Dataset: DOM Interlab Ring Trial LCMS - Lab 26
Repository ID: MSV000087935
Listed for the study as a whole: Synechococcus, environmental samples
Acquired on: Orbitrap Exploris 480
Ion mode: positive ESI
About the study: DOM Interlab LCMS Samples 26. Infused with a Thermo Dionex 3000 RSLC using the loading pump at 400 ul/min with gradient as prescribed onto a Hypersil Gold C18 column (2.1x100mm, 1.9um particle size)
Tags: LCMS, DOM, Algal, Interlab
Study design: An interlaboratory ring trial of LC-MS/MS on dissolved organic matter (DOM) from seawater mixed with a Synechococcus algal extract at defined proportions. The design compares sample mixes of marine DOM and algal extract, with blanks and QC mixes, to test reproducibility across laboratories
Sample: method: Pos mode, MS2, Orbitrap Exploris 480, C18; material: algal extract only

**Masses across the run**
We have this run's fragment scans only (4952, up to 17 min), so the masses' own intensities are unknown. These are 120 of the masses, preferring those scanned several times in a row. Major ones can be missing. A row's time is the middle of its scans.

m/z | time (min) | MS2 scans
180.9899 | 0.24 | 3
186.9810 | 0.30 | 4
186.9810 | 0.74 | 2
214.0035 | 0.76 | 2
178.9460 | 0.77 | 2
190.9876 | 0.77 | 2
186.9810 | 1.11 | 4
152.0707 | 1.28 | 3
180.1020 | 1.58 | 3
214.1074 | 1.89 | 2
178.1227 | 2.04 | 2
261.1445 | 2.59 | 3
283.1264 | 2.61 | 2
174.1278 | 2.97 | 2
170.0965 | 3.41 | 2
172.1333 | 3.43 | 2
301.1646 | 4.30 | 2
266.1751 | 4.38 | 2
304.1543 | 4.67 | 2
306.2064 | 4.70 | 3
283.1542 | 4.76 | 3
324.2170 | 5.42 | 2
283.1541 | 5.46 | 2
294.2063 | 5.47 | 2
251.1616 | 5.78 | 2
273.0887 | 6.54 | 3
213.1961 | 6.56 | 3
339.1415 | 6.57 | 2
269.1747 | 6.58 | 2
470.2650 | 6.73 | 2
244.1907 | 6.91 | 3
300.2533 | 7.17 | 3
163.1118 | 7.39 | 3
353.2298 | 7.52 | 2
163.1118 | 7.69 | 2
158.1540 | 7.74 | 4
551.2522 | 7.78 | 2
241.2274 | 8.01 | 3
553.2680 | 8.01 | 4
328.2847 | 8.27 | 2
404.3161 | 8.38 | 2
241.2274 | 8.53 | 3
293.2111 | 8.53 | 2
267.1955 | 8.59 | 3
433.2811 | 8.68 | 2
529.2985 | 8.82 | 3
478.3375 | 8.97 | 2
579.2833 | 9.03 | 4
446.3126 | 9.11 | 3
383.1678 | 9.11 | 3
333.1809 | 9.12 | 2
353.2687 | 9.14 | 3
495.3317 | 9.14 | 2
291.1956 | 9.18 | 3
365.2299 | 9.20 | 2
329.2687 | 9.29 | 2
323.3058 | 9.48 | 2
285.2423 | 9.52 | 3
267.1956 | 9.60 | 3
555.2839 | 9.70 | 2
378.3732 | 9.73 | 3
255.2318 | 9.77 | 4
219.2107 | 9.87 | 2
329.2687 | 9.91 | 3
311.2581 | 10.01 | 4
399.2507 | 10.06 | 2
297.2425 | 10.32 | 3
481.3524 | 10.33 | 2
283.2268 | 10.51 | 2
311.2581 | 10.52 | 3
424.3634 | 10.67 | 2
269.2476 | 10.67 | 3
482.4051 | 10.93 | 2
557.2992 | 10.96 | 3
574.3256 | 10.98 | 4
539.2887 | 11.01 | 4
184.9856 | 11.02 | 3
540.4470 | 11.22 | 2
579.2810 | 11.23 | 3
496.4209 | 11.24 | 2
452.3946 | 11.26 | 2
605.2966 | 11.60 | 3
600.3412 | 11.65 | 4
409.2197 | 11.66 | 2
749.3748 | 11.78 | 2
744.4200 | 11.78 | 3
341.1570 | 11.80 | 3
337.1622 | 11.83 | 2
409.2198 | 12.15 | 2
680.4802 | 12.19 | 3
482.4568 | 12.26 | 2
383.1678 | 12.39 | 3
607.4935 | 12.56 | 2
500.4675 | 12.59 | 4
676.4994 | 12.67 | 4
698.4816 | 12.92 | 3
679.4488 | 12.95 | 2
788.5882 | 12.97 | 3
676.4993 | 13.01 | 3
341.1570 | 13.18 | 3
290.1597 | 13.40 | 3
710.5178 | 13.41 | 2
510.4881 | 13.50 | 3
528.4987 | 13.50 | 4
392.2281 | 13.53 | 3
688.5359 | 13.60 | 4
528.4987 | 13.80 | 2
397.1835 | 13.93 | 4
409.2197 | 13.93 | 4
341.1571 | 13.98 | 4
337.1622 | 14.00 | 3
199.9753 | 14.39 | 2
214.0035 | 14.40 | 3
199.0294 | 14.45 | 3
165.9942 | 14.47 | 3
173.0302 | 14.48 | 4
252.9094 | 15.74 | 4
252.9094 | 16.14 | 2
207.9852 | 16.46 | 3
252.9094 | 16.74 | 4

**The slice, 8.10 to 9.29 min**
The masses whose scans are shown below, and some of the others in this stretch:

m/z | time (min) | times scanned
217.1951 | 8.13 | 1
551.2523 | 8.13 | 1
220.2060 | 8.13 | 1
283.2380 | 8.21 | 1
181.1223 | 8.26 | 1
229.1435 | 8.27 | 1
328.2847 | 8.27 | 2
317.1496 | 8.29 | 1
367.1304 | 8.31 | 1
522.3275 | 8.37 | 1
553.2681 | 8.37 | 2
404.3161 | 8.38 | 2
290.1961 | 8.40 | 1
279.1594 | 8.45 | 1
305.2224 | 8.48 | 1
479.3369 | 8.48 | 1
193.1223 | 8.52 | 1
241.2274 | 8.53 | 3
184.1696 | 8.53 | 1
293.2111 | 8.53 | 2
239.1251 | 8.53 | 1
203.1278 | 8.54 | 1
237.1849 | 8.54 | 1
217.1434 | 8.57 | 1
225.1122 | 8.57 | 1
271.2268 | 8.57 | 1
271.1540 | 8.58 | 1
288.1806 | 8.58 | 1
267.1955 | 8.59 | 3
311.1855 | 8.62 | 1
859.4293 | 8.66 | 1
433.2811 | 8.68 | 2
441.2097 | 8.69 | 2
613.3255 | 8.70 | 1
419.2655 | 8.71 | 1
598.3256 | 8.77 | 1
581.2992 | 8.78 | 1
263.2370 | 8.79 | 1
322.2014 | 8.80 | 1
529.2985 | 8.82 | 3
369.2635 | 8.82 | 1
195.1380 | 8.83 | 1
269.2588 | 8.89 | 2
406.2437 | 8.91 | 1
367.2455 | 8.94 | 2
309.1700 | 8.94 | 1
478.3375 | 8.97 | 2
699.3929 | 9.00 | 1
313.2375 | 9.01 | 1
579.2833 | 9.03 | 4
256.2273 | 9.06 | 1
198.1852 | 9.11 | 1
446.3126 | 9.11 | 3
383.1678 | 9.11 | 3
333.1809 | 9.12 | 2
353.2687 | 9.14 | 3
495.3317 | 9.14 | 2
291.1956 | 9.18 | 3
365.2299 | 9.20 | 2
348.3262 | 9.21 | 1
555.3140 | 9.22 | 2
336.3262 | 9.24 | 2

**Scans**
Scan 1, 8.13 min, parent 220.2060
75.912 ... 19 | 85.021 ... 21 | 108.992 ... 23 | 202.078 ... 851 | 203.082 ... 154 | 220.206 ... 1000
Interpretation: Tentative composition C15H26N+.

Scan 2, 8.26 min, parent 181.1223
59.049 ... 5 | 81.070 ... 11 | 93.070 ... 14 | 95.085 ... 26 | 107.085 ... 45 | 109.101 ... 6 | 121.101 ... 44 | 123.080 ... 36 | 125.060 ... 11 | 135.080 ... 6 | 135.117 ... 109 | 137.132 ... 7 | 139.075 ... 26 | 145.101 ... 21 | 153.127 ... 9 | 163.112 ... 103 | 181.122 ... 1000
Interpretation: [M+H]+, C11H16O2, CC1(C)CCCC2(C)OC(=O)C=C12, Dihydroactinidiolide [level 2]. (Benzofurans).
Assigned peaks: 59.049 C3H7O+; 81.070 C6H9+; 93.070 C7H9+; 95.085 C7H11+; 107.085 C8H11+; 109.101 C8H13+; 121.101 C9H13+; 123.080 C8H11O+; 125.060 C7H9O2+; 135.117 C10H15+; 137.132 C10H17+; 139.075 C8H11O2+; 145.101 C11H13+; 153.127 C10H17O+; 163.112 C11H15O+; 181.122 precursor

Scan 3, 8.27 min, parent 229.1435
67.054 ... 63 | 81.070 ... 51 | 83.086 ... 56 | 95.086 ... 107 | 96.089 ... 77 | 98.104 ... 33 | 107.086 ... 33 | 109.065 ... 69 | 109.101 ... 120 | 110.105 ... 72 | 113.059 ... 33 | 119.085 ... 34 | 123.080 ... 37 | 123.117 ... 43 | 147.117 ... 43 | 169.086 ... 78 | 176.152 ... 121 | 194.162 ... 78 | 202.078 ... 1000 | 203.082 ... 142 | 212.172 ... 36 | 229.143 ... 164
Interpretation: Composition C12H21O4+; not identified further. This scan alone may not settle the call. Much of the strong signal is not assigned to this ion.

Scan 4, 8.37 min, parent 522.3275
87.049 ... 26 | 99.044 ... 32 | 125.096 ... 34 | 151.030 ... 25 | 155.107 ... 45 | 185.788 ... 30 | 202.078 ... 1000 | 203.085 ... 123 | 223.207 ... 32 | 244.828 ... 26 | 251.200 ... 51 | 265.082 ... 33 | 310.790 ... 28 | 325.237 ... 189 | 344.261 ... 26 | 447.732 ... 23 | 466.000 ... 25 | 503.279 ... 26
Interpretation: Tentative composition C25H48NO10+. This spectrum alone may not be enough to confirm it. (p = 0.65).
Assigned peaks: 155.107 C9H15O2+; 251.200 C16H27O2+; 325.237 C19H33O4+

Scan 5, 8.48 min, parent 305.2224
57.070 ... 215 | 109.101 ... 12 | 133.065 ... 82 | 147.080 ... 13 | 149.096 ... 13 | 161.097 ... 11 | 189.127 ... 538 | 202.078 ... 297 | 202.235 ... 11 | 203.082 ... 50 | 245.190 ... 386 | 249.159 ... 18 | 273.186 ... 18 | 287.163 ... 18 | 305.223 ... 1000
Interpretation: Ion C18H29N2O2+, likely [M+H]+ of C18H28N2O2; structure open. (p = 0.73).
Assigned peaks: 57.070 C4H9+; 133.065 C9H9O+; 189.127 C13H17O+; 245.190 C17H25O+; 305.223 precursor

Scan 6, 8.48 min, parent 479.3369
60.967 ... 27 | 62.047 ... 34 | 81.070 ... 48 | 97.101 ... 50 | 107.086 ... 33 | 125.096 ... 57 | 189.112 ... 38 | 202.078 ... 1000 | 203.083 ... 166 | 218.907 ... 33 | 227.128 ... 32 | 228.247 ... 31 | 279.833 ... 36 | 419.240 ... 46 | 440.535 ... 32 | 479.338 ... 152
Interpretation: Candidate ion formulas, none certain: C28H47O6+ 0.56. Under C28H47O6+: peaks explained: 125.096 C8H13O+, 97.101 C7H13+, 81.070 C6H9+.

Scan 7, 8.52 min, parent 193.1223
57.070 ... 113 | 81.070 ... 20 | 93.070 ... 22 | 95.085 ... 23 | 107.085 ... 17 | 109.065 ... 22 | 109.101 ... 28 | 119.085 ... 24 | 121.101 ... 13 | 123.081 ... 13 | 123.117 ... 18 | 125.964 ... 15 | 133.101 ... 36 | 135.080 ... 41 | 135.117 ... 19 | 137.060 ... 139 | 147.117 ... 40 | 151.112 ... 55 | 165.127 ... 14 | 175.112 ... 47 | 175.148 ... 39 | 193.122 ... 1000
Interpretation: Composition C12H17O2+; not identified further. (p = 0.99).
Assigned peaks: 57.070 C4H9+; 81.070 C6H9+; 93.070 C7H9+; 95.085 C7H11+; 107.085 C8H11+; 109.065 C7H9O+; 109.101 C8H13+; 119.085 C9H11+; 121.101 C9H13+; 123.081 C8H11O+; 123.117 C9H15+; 133.101 C10H13+; 135.080 C9H11O+; 135.117 C10H15+; 137.060 C8H9O2+; 147.117 C11H15+; 151.112 C10H15O+; 165.127 C11H17O+; 175.112 C12H15O+; 193.122 precursor

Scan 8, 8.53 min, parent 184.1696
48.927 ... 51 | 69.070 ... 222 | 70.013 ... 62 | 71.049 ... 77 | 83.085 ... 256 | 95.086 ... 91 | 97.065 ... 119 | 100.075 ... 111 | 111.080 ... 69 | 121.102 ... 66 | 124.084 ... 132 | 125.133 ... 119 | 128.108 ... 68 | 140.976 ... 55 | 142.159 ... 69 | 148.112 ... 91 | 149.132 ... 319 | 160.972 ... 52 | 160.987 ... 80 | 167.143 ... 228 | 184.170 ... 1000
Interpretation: Tentative composition C11H22NO+. (p = 0.89).
Assigned peaks: 69.070 C5H9+; 71.049 C4H7O+; 83.085 C6H11+; 95.086 C7H11+; 97.065 C6H9O+; 100.075 C5H10NO+; 111.080 C7H11O+; 121.102 C9H13+; 125.133 C9H17+; 128.108 C7H14NO+; 142.159 C9H20N+; 149.132 C11H17+; 167.143 C11H19O+; 184.170 precursor

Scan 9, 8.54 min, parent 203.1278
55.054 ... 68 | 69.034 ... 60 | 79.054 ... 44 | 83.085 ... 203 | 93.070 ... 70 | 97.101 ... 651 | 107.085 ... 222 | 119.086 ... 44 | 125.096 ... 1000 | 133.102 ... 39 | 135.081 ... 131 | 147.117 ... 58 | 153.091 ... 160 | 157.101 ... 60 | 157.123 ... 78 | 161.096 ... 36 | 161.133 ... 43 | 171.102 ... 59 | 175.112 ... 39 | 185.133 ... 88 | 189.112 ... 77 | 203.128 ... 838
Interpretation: Composition C10H19O4+; not identified further. Possibly formed in the source. (p = 1.00).
Assigned peaks: 55.054 C4H7+; 69.034 C4H5O+; 79.054 C6H7+; 83.085 C6H11+; 93.070 C7H9+; 97.101 C7H13+; 107.085 C8H11+; 119.086 C9H11+; 125.096 C8H13O+; 135.081 C9H11O+; 153.091 C9H13O2+; 157.123 C9H17O2+; 171.102 C9H15O3+; 189.112 C9H17O4+; 203.128 precursor

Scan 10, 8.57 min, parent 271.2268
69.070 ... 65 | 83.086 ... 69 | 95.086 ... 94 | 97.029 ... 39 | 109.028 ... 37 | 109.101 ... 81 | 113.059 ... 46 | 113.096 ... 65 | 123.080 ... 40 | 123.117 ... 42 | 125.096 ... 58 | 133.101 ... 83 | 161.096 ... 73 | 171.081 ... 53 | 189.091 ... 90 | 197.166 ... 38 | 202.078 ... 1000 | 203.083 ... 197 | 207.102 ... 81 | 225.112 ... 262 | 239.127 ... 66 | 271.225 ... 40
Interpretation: Tentative composition C16H31O3+. This spectrum alone may not be enough to confirm it. Much of the strong signal is not assigned to this ion.

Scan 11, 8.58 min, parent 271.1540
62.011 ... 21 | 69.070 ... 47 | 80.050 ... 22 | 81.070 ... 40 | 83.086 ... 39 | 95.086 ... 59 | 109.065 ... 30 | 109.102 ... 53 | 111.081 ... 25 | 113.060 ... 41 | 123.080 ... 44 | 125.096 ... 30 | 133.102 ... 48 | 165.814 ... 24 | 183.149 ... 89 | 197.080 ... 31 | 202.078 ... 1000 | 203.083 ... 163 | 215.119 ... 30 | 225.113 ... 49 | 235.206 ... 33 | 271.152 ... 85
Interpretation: By mass alone: 109.102 C8H13+, 95.086 C7H11+.

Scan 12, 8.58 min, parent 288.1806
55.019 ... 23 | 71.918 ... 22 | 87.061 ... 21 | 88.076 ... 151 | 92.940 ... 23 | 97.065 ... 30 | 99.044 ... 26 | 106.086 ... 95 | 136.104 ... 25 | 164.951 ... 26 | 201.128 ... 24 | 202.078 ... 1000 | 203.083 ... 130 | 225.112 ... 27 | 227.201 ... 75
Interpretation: By mass alone: 106.086 C4H12NO2+, 88.076 C4H10NO+.

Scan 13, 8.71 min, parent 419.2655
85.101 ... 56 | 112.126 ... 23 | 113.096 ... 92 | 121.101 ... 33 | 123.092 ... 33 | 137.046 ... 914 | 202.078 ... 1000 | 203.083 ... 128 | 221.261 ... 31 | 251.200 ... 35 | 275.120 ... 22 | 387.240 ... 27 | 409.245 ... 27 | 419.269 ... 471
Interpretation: Candidate ion formulas, none certain: C22H35N4O4+ 0.64. The first would be C22H34N4O4 as [M+H]+. Under C22H35N4O4+: fragment formulas: 137.046 C5H5N4O+, 113.096 C7H13O+, 85.101 C6H13+.

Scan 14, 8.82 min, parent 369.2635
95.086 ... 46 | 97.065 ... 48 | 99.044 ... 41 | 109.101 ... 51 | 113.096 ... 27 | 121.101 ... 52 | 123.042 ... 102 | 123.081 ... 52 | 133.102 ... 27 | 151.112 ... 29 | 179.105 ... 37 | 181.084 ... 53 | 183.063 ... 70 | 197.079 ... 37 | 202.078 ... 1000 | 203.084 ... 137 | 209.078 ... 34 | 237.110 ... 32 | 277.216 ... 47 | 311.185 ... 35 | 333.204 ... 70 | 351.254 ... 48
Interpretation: Tentative composition C21H37O5+.

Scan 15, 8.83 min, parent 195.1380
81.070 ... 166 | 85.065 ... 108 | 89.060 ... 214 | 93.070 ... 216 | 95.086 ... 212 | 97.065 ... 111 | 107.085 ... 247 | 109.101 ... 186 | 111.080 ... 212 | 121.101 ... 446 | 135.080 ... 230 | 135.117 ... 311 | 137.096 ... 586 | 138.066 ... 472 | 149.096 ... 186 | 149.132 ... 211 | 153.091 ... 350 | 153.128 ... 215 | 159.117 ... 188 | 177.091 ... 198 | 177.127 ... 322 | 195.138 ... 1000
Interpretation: Composition C12H19O2+; not identified further. (p = 1.00).
Assigned peaks: 81.070 C6H9+; 85.065 C5H9O+; 93.070 C7H9+; 95.086 C7H11+; 97.065 C6H9O+; 107.085 C8H11+; 109.101 C8H13+; 111.080 C7H11O+; 121.101 C9H13+; 135.080 C9H11O+; 135.117 C10H15+; 137.096 C9H13O+; 149.096 C10H13O+; 149.132 C11H17+; 153.091 C9H13O2+; 153.128 C10H17O+; 159.117 C12H15+; 177.127 C12H17O+; 195.138 precursor

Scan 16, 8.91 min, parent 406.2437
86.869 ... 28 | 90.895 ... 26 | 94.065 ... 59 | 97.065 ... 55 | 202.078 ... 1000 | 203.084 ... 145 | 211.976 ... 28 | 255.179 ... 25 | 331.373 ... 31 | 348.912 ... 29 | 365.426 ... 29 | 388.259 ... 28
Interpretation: By mass alone: 97.065 C6H9O+, 94.065 C6H8N+.

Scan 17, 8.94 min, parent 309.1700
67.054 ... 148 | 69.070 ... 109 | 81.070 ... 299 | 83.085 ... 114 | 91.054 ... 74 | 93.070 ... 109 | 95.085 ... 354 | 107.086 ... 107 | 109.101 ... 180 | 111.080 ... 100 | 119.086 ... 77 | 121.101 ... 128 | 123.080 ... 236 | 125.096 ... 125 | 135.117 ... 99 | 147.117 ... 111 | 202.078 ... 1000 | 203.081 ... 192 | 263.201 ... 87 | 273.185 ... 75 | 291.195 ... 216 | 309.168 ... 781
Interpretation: Neutral losses: C6H10O5 to 147.117. Candidate ion formulas, none certain: C17H25O5+ 0.76. The first would be C17H24O5 as [M+H]+. Under C17H25O5+: fragments: 147.117 C11H15+, 135.117 C10H15+, 125.096 C8H13O+, 123.080 C8H11O+, 121.101 C9H13+, 119.086 C9H11+, 111.080 C7H11O+, 109.101 C8H13+, 107.086 C8H11+, 95.085 C7H11+, 93.070 C7H9+, 91.054 C7H7+, 83.085 C6H11+, 81.070 C6H9+, 69.070 C5H9+, 67.054 C5H7+.

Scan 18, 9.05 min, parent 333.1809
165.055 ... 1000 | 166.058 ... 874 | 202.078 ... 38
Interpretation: [M+H]+ of C18H24N2O4: Isoxaben, CCC(C)(CC)c1cc(NC(=O)c2c(OC)cccc2OC)on1. (p = 0.94). Class: Benzene and substituted derivatives.
Ranked candidates for C18H24N2O4 [M+H]+: Isoxaben, CCC(C)(CC)c1cc(NC(=O)c2c(OC)cccc2OC)on1 (0.94); none of these (0.06)
Assigned peaks: 165.055 C9H9O3+ (*C(=O)c1c(OC)cccc1OC)

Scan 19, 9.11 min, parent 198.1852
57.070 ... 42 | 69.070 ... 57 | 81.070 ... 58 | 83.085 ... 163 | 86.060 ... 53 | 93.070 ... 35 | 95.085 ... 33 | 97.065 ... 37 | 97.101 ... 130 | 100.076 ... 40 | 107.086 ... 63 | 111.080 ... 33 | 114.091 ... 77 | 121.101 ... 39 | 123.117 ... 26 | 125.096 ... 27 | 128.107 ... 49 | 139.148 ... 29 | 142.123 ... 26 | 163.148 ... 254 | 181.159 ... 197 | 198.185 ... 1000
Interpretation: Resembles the [M+H-H2O]+ spectrum of 12-Hydroxy lauric acid (O=C(O)CCCCCCCCCCCO, m/z 199.1693); the precursor differs by +HN -O. That gives C12H24NO+. Suggests O replaced by NH (such as acid to amide).
Assigned peaks: 57.070 C4H9+; 69.070 C5H9+; 81.070 C6H9+; 83.085 C6H11+; 93.070 C7H9+; 95.085 C7H11+; 97.065 C6H9O+; 97.101 C7H13+; 100.076 C5H10NO+; 107.086 C8H11+; 111.080 C7H11O+; 114.091 C6H12NO+; 121.101 C9H13+; 123.117 C9H15+; 125.096 C8H13O+; 128.107 C7H14NO+; 139.148 C10H19+; 142.123 C8H16NO+; 163.148 C12H19+; 181.159 C12H21O+; 198.185 precursor

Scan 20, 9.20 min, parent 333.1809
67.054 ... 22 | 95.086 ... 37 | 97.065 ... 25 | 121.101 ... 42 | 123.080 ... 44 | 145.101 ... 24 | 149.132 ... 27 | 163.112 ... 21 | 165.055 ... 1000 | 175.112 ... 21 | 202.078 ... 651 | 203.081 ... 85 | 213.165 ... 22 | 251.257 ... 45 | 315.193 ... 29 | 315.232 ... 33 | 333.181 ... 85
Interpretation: Tentatively Isoxaben, CCC(C)(CC)c1cc(NC(=O)c2c(OC)cccc2OC)on1 (C18H24N2O4, [M+H]+). (p = 0.69). Class: Benzene and substituted derivatives.
Ranked candidates for C18H24N2O4 [M+H]+: Isoxaben, CCC(C)(CC)c1cc(NC(=O)c2c(OC)cccc2OC)on1 (0.69); C#CCCC(=O)NCCCCNC(=O)c1cc(OC)ccc1OC (in silico) (0.05); none of these (0.26)
Assigned peaks: 121.101 C9H13+; 123.080 C8H11O+; 165.055 C9H9O3+; 333.181 precursor

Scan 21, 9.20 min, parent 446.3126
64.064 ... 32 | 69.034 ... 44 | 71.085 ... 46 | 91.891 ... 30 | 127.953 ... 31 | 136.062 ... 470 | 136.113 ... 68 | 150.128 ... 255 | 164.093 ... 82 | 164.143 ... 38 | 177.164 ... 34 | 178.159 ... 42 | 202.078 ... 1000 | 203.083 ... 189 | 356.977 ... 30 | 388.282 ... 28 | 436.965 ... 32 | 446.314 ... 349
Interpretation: By mass alone: 164.093 C7H10N5+, 150.128 C10H16N+, 136.062 C5H6N5+. Commonly read as 136.062 (protonated adenine), though other structures fit. Candidate ion formulas, none certain: C24H40N5O3+ 0.33.

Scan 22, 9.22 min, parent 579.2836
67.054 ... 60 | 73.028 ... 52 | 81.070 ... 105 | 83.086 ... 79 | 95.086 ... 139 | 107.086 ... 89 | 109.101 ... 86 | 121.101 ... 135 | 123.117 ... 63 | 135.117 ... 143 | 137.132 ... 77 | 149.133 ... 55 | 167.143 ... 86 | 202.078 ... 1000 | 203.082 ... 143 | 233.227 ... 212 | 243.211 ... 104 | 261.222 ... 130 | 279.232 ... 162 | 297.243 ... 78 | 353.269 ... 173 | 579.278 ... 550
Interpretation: By mass alone: 167.143 C11H19O+, 137.132 C10H17+, 135.117 C10H15+, 123.117 C9H15+, 121.101 C9H13+, 109.101 C8H13+, 107.086 C8H11+, 95.086 C7H11+, 83.086 C6H11+, 81.070 C6H9+, 73.028 C3H5O2+, 67.054 C5H7+. Candidate ion formulas, none certain: C27H47O11S+ 0.38.

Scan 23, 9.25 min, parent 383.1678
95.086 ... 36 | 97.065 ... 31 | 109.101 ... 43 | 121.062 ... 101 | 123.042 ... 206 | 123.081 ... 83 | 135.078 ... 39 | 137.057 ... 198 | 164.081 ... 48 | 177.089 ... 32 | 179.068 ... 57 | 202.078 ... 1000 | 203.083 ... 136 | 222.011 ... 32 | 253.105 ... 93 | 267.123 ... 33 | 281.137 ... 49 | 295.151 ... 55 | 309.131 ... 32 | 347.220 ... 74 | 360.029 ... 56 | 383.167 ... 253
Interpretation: By mass alone: 123.081 C8H11O+. Candidate ion formulas, none certain: C17H28NaO8+ 0.26.

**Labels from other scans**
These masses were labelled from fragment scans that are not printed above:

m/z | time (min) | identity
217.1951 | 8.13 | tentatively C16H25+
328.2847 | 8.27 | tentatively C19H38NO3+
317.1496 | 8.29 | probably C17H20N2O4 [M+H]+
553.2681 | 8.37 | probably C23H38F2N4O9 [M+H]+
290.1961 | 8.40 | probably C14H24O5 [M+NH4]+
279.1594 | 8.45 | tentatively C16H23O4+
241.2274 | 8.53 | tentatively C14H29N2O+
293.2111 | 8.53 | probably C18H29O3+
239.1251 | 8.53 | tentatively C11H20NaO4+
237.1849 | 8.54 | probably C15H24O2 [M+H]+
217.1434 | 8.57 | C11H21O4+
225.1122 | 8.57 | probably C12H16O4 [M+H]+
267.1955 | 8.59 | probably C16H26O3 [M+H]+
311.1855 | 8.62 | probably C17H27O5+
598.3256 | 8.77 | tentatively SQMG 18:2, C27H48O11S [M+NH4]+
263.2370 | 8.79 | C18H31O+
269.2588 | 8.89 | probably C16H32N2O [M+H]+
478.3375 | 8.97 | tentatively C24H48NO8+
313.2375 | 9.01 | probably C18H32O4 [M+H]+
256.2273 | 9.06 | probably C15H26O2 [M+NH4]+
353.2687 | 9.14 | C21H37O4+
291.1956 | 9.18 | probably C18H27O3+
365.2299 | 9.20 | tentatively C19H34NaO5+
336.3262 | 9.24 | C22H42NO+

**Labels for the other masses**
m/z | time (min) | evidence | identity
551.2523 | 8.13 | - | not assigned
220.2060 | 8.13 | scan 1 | tentatively C15H26N+
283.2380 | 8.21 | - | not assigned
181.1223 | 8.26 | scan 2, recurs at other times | putatively Dihydroactinidiolide, C11H16O2 [M+H]+ (perhaps background, or a peak's tail)
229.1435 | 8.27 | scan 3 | probably C12H21O4+ (the spectrum may be mixed)
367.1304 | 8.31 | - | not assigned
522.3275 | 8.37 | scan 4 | tentatively C25H48NO10+
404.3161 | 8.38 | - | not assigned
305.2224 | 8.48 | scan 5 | probably C18H28N2O2 [M+H]+
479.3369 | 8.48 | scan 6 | not assigned
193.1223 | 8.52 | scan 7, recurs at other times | C12H17O2+ (perhaps background, or a peak's tail)
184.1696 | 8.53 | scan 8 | tentatively C11H22NO+
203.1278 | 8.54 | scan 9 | C10H19O4+
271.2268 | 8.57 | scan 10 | tentatively C16H31O3+ (the spectrum may be mixed)
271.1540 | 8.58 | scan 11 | not assigned
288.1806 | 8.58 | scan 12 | not assigned
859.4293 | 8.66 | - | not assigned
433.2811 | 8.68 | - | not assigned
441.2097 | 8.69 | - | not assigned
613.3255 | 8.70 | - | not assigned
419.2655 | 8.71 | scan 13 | not assigned
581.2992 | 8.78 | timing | probably [M+H]+ of the molecule that gives 598.3256 (tentatively SQMG 18:2)
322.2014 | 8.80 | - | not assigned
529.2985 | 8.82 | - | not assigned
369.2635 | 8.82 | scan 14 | tentatively C21H37O5+
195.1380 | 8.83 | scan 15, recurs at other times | C12H19O2+ (perhaps background, or a peak's tail)
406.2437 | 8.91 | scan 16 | not assigned
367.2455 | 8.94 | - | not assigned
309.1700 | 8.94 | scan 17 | not assigned
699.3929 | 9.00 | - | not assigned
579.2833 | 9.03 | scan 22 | not assigned
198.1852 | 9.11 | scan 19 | C12H24NO+
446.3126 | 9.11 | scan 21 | not assigned
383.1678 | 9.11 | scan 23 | not assigned
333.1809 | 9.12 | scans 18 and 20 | Isoxaben, C18H24N2O4 [M+H]+
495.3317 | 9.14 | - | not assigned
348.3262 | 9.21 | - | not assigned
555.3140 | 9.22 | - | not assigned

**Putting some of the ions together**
- At 8.77 min, 2 masses probably come from one molecule, tentatively SQMG 18:2 (C27H48O11S): 598.3256 [M+NH4]+ and 581.2992 [M+H]+.